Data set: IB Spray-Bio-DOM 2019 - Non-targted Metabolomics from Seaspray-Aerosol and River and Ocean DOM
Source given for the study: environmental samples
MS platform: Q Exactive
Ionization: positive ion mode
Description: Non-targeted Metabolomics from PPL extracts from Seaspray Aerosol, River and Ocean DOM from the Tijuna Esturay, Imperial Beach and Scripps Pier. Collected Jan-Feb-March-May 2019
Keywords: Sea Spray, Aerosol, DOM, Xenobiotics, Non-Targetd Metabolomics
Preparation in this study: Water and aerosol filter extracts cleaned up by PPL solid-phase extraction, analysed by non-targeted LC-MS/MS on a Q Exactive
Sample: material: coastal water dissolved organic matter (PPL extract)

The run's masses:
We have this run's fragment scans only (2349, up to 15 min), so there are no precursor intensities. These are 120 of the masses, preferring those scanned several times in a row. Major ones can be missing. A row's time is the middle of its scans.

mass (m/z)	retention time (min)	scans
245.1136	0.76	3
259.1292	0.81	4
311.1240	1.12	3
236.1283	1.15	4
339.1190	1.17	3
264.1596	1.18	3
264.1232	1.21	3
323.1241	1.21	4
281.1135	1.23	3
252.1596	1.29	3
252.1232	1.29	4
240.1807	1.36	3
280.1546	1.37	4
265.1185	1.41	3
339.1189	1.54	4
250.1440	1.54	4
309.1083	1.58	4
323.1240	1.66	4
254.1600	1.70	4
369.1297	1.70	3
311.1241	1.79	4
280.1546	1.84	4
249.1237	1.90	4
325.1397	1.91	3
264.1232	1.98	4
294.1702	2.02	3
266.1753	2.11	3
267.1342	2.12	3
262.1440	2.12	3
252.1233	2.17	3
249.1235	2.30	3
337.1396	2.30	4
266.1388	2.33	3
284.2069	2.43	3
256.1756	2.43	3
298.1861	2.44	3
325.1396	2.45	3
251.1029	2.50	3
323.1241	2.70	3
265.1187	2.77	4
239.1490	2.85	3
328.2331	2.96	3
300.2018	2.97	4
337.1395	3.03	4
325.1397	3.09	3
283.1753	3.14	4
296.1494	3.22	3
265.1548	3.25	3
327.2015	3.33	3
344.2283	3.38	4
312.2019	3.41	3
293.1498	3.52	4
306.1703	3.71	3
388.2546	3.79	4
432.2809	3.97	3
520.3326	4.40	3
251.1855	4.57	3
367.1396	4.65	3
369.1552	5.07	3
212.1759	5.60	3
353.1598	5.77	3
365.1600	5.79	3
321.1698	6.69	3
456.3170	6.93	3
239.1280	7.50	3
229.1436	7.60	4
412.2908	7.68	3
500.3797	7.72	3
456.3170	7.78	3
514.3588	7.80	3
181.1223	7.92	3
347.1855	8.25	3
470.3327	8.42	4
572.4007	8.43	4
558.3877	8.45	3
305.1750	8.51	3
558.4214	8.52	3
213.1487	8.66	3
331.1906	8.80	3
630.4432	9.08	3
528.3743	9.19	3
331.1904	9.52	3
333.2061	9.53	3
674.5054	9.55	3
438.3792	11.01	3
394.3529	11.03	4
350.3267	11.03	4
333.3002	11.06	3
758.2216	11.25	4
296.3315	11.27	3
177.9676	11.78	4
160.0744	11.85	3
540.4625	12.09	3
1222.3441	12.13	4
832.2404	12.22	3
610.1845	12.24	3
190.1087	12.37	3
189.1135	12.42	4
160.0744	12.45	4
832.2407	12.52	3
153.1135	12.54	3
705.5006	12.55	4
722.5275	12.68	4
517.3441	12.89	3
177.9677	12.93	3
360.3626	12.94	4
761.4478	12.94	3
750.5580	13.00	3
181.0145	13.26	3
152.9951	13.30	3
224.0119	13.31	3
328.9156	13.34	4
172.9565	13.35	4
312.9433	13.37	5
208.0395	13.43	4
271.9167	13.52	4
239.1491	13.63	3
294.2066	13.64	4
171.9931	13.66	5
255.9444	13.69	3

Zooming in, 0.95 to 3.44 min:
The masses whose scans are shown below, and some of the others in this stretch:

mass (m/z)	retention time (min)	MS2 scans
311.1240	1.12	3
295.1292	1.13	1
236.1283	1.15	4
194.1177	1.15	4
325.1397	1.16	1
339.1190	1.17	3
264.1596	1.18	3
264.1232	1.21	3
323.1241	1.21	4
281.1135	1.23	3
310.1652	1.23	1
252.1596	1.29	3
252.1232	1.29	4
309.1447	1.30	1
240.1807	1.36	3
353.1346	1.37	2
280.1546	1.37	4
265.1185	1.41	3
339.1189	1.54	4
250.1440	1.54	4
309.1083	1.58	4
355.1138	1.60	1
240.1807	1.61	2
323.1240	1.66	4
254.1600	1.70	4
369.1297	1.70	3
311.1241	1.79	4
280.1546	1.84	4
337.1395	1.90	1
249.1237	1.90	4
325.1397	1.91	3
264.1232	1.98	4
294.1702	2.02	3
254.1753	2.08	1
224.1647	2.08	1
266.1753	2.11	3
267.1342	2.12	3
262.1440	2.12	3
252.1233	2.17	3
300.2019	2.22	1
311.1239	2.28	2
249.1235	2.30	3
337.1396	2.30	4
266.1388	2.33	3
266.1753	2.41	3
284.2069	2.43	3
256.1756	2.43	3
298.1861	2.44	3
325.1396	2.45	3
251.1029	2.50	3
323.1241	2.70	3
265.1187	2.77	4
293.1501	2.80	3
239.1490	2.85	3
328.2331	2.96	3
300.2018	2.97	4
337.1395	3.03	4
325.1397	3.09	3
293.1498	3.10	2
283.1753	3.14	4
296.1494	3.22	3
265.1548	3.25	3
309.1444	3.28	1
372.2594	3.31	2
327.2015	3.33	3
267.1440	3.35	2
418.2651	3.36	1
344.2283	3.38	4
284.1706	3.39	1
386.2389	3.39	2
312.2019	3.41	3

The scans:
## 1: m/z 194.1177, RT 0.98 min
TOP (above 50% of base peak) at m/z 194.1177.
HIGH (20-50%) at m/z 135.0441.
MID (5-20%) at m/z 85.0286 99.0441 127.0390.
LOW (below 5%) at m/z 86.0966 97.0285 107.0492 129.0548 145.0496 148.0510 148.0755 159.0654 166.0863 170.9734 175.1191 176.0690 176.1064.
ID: Ion formula C11H16NO2+; adduct and structure open. Confidence 1.00.
Peak formulas, by exact mass:
- 85.0286 C4H5O2+
- 86.0966 C5H12N+
- 97.0285 C5H5O2+ (C6H11N lost)
- 99.0441 C5H7O2+ (C6H9N lost)
- 107.0492 C7H7O+ (C4H9NO lost)
- 135.0441 C8H7O2+ (C3H9N lost)
- 176.1064 C11H14NO+ (H2O lost)
- 194.1177 precursor

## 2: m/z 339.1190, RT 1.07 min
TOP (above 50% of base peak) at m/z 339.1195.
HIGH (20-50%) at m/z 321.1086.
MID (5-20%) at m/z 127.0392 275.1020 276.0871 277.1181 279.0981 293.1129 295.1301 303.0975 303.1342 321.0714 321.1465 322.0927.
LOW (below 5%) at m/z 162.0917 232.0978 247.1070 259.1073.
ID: C15H19N2O7+; most likely C15H18N2O7 as [M+H]+. No structure assigned. Confidence 0.85.
Peak formulas, by exact mass:
- 127.0392 C6H7O3+
- 162.0917 C10H12NO+
- 232.0978 C13H14NO3+
- 247.1070 C13H15N2O3+ (C2H4O4 lost)
- 259.1073 C14H15N2O3+ (CH4O4 lost)
- 275.1020 C14H15N2O4+ (CH2O2 + H2O lost)
- 276.0871 C14H14NO5+ (CH5NO2 lost)
- 277.1181 C14H17N2O4+ (CH2O3 lost)
- 279.0981 C13H15N2O5+ (C2H4O2 lost)
- 293.1129 C14H17N2O5+ (CH2O2 lost)
- 295.1301 C14H19N2O5+ (CO2 lost)
- 303.0975 C15H15N2O5+ (2 H2O lost)
- 321.1086 C15H17N2O6+ (H2O lost)
- 322.0927 C15H16NO7+ (NH3 lost)
- 339.1195 precursor

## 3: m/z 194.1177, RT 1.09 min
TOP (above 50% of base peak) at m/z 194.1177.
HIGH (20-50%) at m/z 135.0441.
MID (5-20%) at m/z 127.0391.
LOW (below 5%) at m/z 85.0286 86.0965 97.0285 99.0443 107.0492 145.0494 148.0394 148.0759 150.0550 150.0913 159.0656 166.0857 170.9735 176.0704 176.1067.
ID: Ion formula C11H16NO2+; adduct and structure open. Confidence 1.00.
Peak formulas, by exact mass:
- 85.0286 C4H5O2+
- 86.0965 C5H12N+
- 97.0285 C5H5O2+ (C6H11N lost)
- 99.0443 C5H7O2+ (C6H9N lost)
- 107.0492 C7H7O+ (C4H9NO lost)
- 135.0441 C8H7O2+ (C3H9N lost)
- 148.0759 C9H10NO+ (C2H6O lost)
- 150.0550 C8H8NO2+ (C3H8 lost)
- 166.0857 C9H12NO2+ (C2H4 lost)
- 176.1067 C11H14NO+ (H2O lost)
- 194.1177 precursor

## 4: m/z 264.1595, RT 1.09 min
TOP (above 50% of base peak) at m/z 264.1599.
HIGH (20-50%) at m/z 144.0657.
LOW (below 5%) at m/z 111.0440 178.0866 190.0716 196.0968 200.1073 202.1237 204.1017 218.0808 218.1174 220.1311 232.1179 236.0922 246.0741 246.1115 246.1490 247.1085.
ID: Ion formula probably C15H22NO3+. Confidence 0.76.
Peak formulas, by exact mass:
- 111.0440 C6H7O2+
- 144.0657 C6H10NO3+
- 178.0866 C10H12NO2+ (C5H10O lost)
- 196.0968 C10H14NO3+ (C5H8 lost)
- 200.1073 C13H14NO+
- 202.1237 C13H16NO+ (C2H6O2 lost)
- 204.1017 C12H14NO2+ (C3H8O lost)
- 218.1174 C13H16NO2+ (C2H6O lost)
- 246.1490 C15H20NO2+ (H2O lost)
- 264.1599 precursor

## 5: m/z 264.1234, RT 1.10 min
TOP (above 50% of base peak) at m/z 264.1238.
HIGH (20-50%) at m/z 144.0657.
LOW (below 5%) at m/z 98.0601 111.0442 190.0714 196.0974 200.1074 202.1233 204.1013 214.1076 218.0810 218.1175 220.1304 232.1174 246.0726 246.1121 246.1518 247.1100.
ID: Ion formula C14H18NO4+; adduct and structure open. Confidence 1.00.
Peak formulas, by exact mass:
- 98.0601 C5H8NO+
- 111.0442 C6H7O2+
- 144.0657 C6H10NO3+
- 196.0974 C10H14NO3+ (C4H4O lost)
- 200.1074 C13H14NO+ (CH2O2 + H2O lost)
- 202.1233 C13H16NO+ (CH2O3 lost)
- 204.1013 C12H14NO2+ (C2H4O2 lost)
- 214.1076 C10H16NO4+ (C4H2 lost)
- 218.0810 C12H12NO3+ (C2H6O lost)
- 218.1175 C13H16NO2+ (CH2O2 lost)
- 246.1121 C14H16NO3+ (H2O lost)
- 264.1238 precursor

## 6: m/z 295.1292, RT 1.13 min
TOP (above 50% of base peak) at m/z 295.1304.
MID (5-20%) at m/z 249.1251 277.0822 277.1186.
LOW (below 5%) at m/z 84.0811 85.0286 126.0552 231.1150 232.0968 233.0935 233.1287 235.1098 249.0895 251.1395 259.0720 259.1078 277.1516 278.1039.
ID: Ion formula C14H19N2O5+; adduct and structure open. Confidence 1.00.
Peak formulas, by exact mass:
- 84.0811 C5H10N+
- 85.0286 C4H5O2+
- 126.0552 C6H8NO2+
- 232.0968 C13H14NO3+ (CH5NO2 lost)
- 233.1287 C13H17N2O2+ (CH2O3 lost)
- 251.1395 C13H19N2O3+ (CO2 lost)
- 259.1078 C14H15N2O3+ (2 H2O lost)
- 277.1186 C14H17N2O4+ (H2O lost)
- 295.1304 precursor

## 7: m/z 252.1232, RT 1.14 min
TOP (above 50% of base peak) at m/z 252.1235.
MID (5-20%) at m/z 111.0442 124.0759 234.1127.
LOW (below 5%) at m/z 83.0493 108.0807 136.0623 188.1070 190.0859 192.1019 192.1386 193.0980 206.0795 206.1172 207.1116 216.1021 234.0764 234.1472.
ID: Ion formula C13H18NO4+; adduct and structure open. Confidence 1.00.
Peak formulas, by exact mass:
- 83.0493 C5H7O+
- 108.0807 C7H10N+
- 111.0442 C6H7O2+
- 124.0759 C7H10NO+
- 188.1070 C12H14NO+ (CH2O2 + H2O lost)
- 190.0859 C11H12NO2+ (C2H6O2 lost)
- 192.1019 C11H14NO2+ (C2H4O2 lost)
- 206.1172 C12H16NO2+ (CH2O2 lost)
- 216.1021 C13H14NO2+ (2 H2O lost)
- 234.1127 C13H16NO3+ (H2O lost)
- 252.1235 precursor

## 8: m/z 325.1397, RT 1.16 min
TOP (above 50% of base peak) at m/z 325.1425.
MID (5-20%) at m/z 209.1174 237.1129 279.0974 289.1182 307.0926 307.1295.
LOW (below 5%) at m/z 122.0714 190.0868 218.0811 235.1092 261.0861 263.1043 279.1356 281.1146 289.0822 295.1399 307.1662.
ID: Precursor loses H2O to 307.1295, 2 H2O to 289.1182, C2H6O to 279.0974. Low-mass fragments fit 122.0714 C6H8N3+.

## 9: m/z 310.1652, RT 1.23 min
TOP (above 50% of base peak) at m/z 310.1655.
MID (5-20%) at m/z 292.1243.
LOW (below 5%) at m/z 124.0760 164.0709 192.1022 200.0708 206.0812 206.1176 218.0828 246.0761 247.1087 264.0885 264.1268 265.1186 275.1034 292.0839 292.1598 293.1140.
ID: Ion formula probably C16H24NO5+. This ion alone may not settle the call.

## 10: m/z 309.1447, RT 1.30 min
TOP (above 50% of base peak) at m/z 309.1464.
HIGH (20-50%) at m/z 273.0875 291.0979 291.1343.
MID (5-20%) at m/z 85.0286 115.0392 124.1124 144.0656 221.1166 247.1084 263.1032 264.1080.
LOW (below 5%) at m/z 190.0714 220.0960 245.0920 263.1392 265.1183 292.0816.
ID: Ion formula probably C15H21N2O5+. May be an in-source fragment. Confidence 0.89.
Peak formulas, by exact mass:
- 85.0286 C4H5O2+
- 115.0392 C5H7O3+
- 124.1124 C8H14N+
- 144.0656 C6H10NO3+
- 190.0714 C7H12NO5+
- 221.1166 C13H17O3+ (C2H4N2O2 lost)
- 245.0920 C13H13N2O3+
- 247.1084 C13H15N2O3+ (C2H6O2 lost)
- 263.1032 C13H15N2O4+ (C2H6O lost)
- 263.1392 C14H19N2O3+ (CH2O2 lost)
- 265.1183 C13H17N2O4+ (C2H4O lost)
- 291.1343 C15H19N2O4+ (H2O lost)
- 309.1464 precursor

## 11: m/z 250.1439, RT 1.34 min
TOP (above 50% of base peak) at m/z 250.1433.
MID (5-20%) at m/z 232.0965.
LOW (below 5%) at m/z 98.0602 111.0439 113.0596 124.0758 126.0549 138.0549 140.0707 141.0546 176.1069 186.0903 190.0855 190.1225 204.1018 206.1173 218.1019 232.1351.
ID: Ion formula C14H20NO3+; adduct and structure open. Confidence 1.00.
Peak formulas, by exact mass:
- 98.0602 C5H8NO+
- 111.0439 C6H7O2+
- 113.0596 C6H9O2+
- 124.0758 C7H10NO+
- 126.0549 C6H8NO2+
- 138.0549 C7H8NO2+
- 140.0707 C7H10NO2+
- 141.0546 C7H9O3+
- 176.1069 C11H14NO+ (C3H6O2 lost)
- 190.0855 C11H12NO2+ (C3H8O lost)
- 190.1225 C12H16NO+ (C2H4O2 lost)
- 204.1018 C12H14NO2+ (C2H6O lost)
- 206.1173 C12H16NO2+ (C2H4O lost)
- 250.1433 precursor

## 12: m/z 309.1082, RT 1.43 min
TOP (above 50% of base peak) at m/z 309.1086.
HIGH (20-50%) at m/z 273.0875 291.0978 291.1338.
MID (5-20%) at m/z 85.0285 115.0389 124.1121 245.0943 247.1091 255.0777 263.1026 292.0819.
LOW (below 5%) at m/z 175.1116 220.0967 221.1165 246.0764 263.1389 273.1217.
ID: C14H17N2O6+; most likely C14H16N2O6 as [M+H]+. No structure assigned. Confidence 0.84.
Ranked candidates for C14H16N2O6 [M+H]+:
- Indicaxanthin, O=C([O-])C1=CC(=CC=[N+]2CCCC2C(=O)O)CC(C(=O)O)N1 (0.10)
- something else (0.90)
Peak formulas, by exact mass:
- 85.0285 C4H5O2+
- 115.0389 C5H7O3+
- 124.1121 C8H14N+
- 175.1116 C12H15O+
- 220.0967 C12H14NO3+ (C2H3NO3 lost)
- 221.1165 C13H17O3+ (CN2O3 lost)
- 246.0764 C13H12NO4+ (CH5NO2 lost)
- 263.1026 C13H15N2O4+ (CH2O2 lost)
- 273.0875 C14H13N2O4+ (2 H2O lost)
- 291.0978 C14H15N2O5+ (H2O lost)
- 292.0819 C14H14NO6+ (NH3 lost)
- 309.1086 precursor

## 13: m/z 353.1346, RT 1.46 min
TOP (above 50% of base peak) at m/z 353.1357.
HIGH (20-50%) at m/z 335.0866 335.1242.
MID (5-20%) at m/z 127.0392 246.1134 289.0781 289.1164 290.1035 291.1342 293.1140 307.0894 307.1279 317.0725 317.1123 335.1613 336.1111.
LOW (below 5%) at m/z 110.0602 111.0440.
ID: Ion formula probably C16H21N2O7+. Confidence 0.75.
Peak formulas, by exact mass:
- 110.0602 C6H8NO+
- 111.0440 C6H7O2+
- 127.0392 C6H7O3+
- 246.1134 C14H16NO3+
- 289.1164 C12H19NO7+•
- 290.1035 C15H16NO5+ (CH5NO2 lost)
- 291.1342 C15H19N2O4+ (CH2O3 lost)
- 293.1140 C14H17N2O5+ (C2H4O2 lost)
- 335.1242 C16H19N2O6+ (H2O lost)
- 353.1357 precursor

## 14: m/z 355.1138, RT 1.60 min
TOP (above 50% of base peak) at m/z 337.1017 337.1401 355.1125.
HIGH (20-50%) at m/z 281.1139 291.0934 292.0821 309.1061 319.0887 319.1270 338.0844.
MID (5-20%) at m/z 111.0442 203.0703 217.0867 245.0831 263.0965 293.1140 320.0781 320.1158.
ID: Ion formula probably C15H19N2O8+. A better scan would help confirm this.

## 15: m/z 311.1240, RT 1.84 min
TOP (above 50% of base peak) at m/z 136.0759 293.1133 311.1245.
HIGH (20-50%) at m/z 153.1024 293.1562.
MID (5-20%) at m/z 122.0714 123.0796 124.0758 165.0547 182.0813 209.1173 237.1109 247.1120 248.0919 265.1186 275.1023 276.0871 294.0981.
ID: C14H19N2O6+; most likely C14H18N2O6 as [M+H]+. No structure assigned. Confidence 0.71.
Peak formulas, by exact mass:
- 123.0796 C8H11O+
- 124.0758 C7H10NO+
- 136.0759 C8H10NO+
- 153.1024 C8H13N2O+
- 165.0547 C9H9O3+
- 182.0813 C9H12NO3+
- 209.1173 C12H17O3+
- 248.0919 C13H14NO4+ (CH5NO2 lost)
- 265.1186 C13H17N2O4+ (CH2O2 lost)
- 275.1023 C14H15N2O4+ (2 H2O lost)
- 276.0871 C14H14NO5+ (H2O + NH3 lost)
- 293.1133 C14H17N2O5+ (H2O lost)
- 294.0981 C14H16NO6+ (NH3 lost)
- 311.1245 precursor

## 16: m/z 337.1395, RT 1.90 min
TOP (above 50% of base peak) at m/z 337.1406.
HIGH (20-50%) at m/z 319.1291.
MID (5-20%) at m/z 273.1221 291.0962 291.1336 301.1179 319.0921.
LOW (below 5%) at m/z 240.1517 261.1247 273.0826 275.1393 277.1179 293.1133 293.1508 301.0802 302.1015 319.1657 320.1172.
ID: Ion formula probably C16H21N2O6+. Confidence 0.85.
Peak formulas, by exact mass:
- 275.1393 C15H19N2O3+ (CH2O3 lost)
- 277.1179 C14H17N2O4+ (C2H4O2 lost)
- 291.1336 C15H19N2O4+ (CH2O2 lost)
- 293.1133 C14H17N2O5+ (C2H4O lost)
- 301.1179 C16H17N2O4+ (2 H2O lost)
- 319.1291 C16H19N2O5+ (H2O lost)
- 337.1406 precursor

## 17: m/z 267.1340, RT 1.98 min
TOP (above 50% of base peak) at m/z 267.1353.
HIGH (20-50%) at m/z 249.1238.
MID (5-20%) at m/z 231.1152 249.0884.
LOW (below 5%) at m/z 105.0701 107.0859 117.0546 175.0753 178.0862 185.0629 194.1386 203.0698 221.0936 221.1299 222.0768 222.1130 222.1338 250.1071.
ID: Ion formula probably C13H19N2O4+. Confidence 0.85.
Peak formulas, by exact mass:
- 105.0701 C8H9+
- 107.0859 C8H11+
- 117.0546 C5H9O3+
- 175.0753 C11H11O2+ (C2H8N2O2 lost)
- 178.0862 C10H12NO2+ (C3H7NO2 lost)
- 203.0698 C12H11O3+
- 222.0768 C11H12NO4+ (C2H7N lost)
- 222.1130 C12H16NO3+ (CH3NO lost)
- 249.1238 C13H17N2O3+ (H2O lost)
- 250.1071 C13H16NO4+ (NH3 lost)
- 267.1353 precursor

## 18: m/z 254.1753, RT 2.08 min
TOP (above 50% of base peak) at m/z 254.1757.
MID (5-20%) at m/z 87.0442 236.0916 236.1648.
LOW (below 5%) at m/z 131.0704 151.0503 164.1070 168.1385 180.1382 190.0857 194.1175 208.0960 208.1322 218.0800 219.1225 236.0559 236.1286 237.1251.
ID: Ion formula probably C14H24NO3+. Confidence 0.75.
Peak formulas, by exact mass:
- 87.0442 C4H7O2+
- 131.0704 C6H11O3+
- 164.1070 C10H14NO+ (C4H10O2 lost)
- 168.1385 C10H18NO+ (C4H6O2 lost)
- 180.1382 C11H18NO+ (C3H6O2 lost)
- 194.1175 C11H16NO2+ (C3H8O lost)
- 236.1648 C14H22NO2+ (H2O lost)
- 254.1757 precursor

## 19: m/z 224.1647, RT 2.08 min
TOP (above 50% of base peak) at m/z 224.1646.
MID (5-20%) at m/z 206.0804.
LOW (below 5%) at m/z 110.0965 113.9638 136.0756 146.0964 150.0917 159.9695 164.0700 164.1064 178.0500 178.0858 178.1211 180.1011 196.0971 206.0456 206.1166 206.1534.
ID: Ion formula probably C13H22NO2+.

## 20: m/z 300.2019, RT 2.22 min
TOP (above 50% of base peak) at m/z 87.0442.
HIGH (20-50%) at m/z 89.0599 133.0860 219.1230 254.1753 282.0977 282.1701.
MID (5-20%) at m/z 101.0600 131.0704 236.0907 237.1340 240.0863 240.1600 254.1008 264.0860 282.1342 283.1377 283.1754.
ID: Tentatively Hexaethylene glycol, OCCOCCOCCOCCOCCOCCO (C12H26O7, [M+NH4]+). A better scan would help confirm this. Confidence 0.57.
Ranked candidates for C12H26O7 [M+NH4]+:
- Hexaethylene glycol, OCCOCCOCCOCCOCCOCCO (0.57)
- something else (0.43)
Peak formulas, by exact mass:
- 87.0442 C4H7O2+
- 89.0599 C4H9O2+
- 101.0600 C5H9O2+
- 131.0704 C6H11O3+
- 133.0860 C6H13O3+
- 219.1230 C10H19O5+
- 237.1340 C10H21O6+
- 283.1754 C12H27O7+ (NH3 lost)

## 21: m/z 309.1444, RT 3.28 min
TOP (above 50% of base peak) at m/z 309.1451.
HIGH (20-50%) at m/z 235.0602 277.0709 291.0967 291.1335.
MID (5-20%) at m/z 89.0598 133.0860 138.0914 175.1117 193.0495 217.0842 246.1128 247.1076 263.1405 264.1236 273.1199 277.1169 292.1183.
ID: Ion formula C15H21N2O5+; adduct and structure open. Confidence 0.99.
Peak formulas, by exact mass:
- 89.0598 C4H9O2+
- 133.0860 C6H13O3+
- 138.0914 C8H12NO+
- 175.1117 C12H15O+
- 193.0495 C10H9O4+
- 235.0602 C12H11O5+ (C3H10N2 lost)
- 246.1128 C14H16NO3+ (CH5NO2 lost)
- 247.1076 C13H15N2O3+ (C2H6O2 lost)
- 264.1236 C14H18NO4+ (CH3NO lost)
- 291.1335 C15H19N2O4+ (H2O lost)
- 292.1183 C15H18NO5+ (NH3 lost)
- 309.1451 precursor

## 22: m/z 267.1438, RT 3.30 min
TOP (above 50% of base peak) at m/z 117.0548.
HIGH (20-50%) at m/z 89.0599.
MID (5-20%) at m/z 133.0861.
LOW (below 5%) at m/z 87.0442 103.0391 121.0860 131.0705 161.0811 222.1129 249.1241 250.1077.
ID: Ion formula C11H23O7+; adduct and structure open. Confidence 1.00.
Peak formulas, by exact mass:
- 89.0599 C4H9O2+
- 117.0548 C5H9O3+
- 133.0861 C6H13O3+

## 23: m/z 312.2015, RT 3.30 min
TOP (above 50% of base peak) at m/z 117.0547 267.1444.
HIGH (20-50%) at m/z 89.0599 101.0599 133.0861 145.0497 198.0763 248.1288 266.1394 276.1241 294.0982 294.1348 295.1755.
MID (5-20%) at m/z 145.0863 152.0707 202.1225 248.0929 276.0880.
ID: C13H30NO7+; most likely C13H26O7 as [M+NH4]+. No structure assigned. Confidence 0.96.
Ranked candidates for C13H26O7 [M+NH4]+:
- CCOC(=O)CCOCCOCCOCCOCCO (0.17)
- CCOCCOCCOCCOCCOCC(=O)OC (0.07)
- something else (0.76)
Peak formulas, by exact mass:
- 89.0599 C4H9O2+
- 101.0599 C5H9O2+
- 117.0547 C5H9O3+
- 133.0861 C6H13O3+
- 145.0497 C6H9O4+
- 145.0863 C7H13O3+
- 152.0707 C8H10NO2+
- 267.1444 C11H23O7+ (C2H7N lost)
- 295.1755 C13H27O7+ (NH3 lost)

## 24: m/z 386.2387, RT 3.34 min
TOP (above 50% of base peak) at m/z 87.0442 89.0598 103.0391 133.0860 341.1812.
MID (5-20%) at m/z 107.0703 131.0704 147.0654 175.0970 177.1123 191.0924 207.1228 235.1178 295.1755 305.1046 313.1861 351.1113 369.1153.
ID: C16H36NO9+; most likely C16H32O9 as [M+NH4]+. No structure assigned. Confidence 0.96.
Ranked candidates for C16H32O9 [M+NH4]+:
- CCOC(=O)COCCOCCOCCOCCOCCOCCO (0.14)
- something else (0.86)
Peak formulas, by exact mass:
- 87.0442 C4H7O2+
- 89.0598 C4H9O2+
- 103.0391 C4H7O3+
- 107.0703 C4H11O3+
- 131.0704 C6H11O3+
- 133.0860 C6H13O3+
- 147.0654 C6H11O4+
- 175.0970 C8H15O4+
- 177.1123 C8H17O4+
- 191.0924 C8H15O5+
- 207.1228 C9H19O5+
- 295.1755 C13H27O7+ (C3H9NO2 lost)
- 313.1861 C13H29O8+ (C3H7NO lost)
- 341.1812 C14H29O9+ (C2H7N lost)

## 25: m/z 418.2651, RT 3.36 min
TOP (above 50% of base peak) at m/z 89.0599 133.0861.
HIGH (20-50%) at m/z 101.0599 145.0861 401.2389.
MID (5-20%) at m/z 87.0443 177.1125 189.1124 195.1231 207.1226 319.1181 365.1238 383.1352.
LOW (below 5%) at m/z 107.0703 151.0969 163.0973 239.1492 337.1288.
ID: C17H40NO10+; most likely C17H36O10 as [M+NH4]+. No structure assigned. Confidence 0.99.
Peak formulas, by exact mass:
- 87.0443 C4H7O2+
- 89.0599 C4H9O2+
- 101.0599 C5H9O2+
- 133.0861 C6H13O3+
- 145.0861 C7H13O3+
- 151.0969 C6H15O4+
- 163.0973 C7H15O4+
- 177.1125 C8H17O4+
- 189.1124 C9H17O4+
- 195.1231 C8H19O5+
- 207.1226 C9H19O5+
- 239.1492 C10H23O6+
- 401.2389 C17H37O10+ (NH3 lost)

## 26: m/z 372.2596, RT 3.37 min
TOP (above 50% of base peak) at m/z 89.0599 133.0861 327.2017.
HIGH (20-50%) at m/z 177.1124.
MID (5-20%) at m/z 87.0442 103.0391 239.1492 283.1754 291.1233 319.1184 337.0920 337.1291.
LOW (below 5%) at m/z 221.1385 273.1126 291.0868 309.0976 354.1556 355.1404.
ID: C16H38NO8+; most likely C16H34O8 as [M+NH4]+. No structure assigned. Confidence 0.95.
Ranked candidates for C16H34O8 [M+NH4]+:
- CCOCCOCCOCCOCCOCCOCCOCCO (0.20)
- something else (0.80)
Peak formulas, by exact mass:
- 87.0442 C4H7O2+
- 89.0599 C4H9O2+
- 103.0391 C4H7O3+
- 133.0861 C6H13O3+
- 177.1124 C8H17O4+
- 239.1492 C10H23O6+
- 283.1754 C12H27O7+ (C4H11NO lost)
- 327.2017 C14H31O8+ (C2H7N lost)

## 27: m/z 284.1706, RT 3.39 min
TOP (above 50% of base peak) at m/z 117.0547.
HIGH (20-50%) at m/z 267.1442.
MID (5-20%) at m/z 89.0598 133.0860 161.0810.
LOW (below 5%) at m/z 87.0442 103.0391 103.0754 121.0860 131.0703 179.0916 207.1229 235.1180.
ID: Tentatively COC(=O)COCCOCCOCCOCCO (C11H22O7, [M+NH4]+). Confidence 0.69.
Ranked candidates for C11H22O7 [M+NH4]+:
- COC(=O)COCCOCCOCCOCCO (0.69)
- something else (0.31)
Peak formulas, by exact mass:
- 89.0598 C4H9O2+
- 117.0547 C5H9O3+
- 133.0860 C6H13O3+
- 267.1442 C11H23O7+ (NH3 lost)

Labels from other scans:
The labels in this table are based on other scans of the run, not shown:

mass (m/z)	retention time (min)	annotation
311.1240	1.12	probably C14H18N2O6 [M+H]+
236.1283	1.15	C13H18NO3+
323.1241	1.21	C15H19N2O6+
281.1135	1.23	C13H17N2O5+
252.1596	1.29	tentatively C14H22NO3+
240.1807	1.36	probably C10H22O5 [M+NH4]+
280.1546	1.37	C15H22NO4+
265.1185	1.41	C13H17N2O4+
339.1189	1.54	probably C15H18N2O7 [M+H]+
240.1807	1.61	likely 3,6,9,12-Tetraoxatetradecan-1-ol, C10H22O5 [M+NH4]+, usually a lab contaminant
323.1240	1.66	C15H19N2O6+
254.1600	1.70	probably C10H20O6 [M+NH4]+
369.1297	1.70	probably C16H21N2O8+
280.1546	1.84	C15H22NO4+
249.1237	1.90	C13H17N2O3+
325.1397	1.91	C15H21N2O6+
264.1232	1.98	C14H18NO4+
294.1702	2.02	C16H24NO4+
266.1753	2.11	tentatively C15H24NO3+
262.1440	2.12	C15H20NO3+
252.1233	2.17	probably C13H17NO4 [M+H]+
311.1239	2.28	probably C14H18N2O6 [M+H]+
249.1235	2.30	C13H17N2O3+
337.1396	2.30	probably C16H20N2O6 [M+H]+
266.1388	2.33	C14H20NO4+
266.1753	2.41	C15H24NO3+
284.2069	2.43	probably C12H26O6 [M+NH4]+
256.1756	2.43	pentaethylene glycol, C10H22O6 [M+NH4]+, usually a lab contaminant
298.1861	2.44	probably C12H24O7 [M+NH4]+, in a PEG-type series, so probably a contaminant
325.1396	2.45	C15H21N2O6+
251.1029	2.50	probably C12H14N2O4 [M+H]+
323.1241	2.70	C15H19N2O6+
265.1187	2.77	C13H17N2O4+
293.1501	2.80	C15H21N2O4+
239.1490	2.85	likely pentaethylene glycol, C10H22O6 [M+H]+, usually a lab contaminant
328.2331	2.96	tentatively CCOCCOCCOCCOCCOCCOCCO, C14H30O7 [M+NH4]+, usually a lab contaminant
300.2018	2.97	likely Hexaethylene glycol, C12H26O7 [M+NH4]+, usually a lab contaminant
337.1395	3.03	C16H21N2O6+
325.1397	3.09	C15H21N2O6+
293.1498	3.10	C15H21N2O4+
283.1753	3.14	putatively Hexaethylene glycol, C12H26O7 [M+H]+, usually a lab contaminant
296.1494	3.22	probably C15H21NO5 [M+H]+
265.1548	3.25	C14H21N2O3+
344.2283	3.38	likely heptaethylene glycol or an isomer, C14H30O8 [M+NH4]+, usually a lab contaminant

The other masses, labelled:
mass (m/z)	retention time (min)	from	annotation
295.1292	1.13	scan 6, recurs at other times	C14H19N2O5+ (perhaps background, or a peak's tail)
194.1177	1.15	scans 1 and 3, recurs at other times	C11H16NO2+ (perhaps background, or a peak's tail)
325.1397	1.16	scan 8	unassigned
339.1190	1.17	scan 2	probably C15H18N2O7 [M+H]+
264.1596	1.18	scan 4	tentatively C15H22NO3+
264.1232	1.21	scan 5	C14H18NO4+
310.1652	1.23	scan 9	tentatively C16H24NO5+
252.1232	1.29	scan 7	C13H18NO4+
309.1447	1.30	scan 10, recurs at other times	tentatively C15H21N2O5+ (perhaps background, or a peak's tail)
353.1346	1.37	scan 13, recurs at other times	tentatively C16H21N2O7+ (perhaps background, or a peak's tail)
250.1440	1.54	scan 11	C14H20NO3+
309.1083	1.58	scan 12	probably C14H16N2O6 [M+H]+
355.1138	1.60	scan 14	tentatively C15H19N2O8+
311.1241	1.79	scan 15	probably C14H18N2O6 [M+H]+
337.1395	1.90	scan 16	tentatively C16H21N2O6+
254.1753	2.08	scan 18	tentatively C14H24NO3+
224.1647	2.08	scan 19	tentatively C13H22NO2+
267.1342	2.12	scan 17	tentatively C13H19N2O4+
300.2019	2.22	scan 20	tentatively Hexaethylene glycol, C12H26O7 [M+NH4]+, usually a lab contaminant
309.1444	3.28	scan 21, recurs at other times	C15H21N2O5+ (perhaps background, or a peak's tail)
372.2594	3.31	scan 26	probably C16H34O8 [M+NH4]+, in a PEG-type series, so probably a contaminant
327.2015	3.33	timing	probably [M+H]+ of the molecule that gives 344.2283 (likely heptaethylene glycol or an isomer), usually a lab contaminant
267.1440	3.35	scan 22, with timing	probably [M+H]+ of the molecule that gives 284.1706 (tentatively COC(=O)COCCOCCOCCOCCO), usually a lab contaminant
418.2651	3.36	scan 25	probably C17H36O10 [M+NH4]+, in a PEG-type series, so probably a contaminant
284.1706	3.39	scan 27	tentatively COC(=O)COCCOCCOCCOCCO, C11H22O7 [M+NH4]+, usually a lab contaminant
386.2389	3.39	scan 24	probably C16H32O9 [M+NH4]+, in a PEG-type series, so probably a contaminant
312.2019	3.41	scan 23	probably C13H26O7 [M+NH4]+, in a PEG-type series, so probably a contaminant

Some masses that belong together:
- At 3.38 min, 2 masses probably come from one molecule, likely heptaethylene glycol or an isomer (C14H30O8), usually a lab contaminant: 344.2283 [M+NH4]+ and 327.2015 [M+H]+.
- At 3.39 min, 2 masses probably come from one molecule, tentatively COC(=O)COCCOCCOCCOCCO (C11H22O7), usually a lab contaminant: 284.1706 [M+NH4]+ and 267.1440 [M+H]+.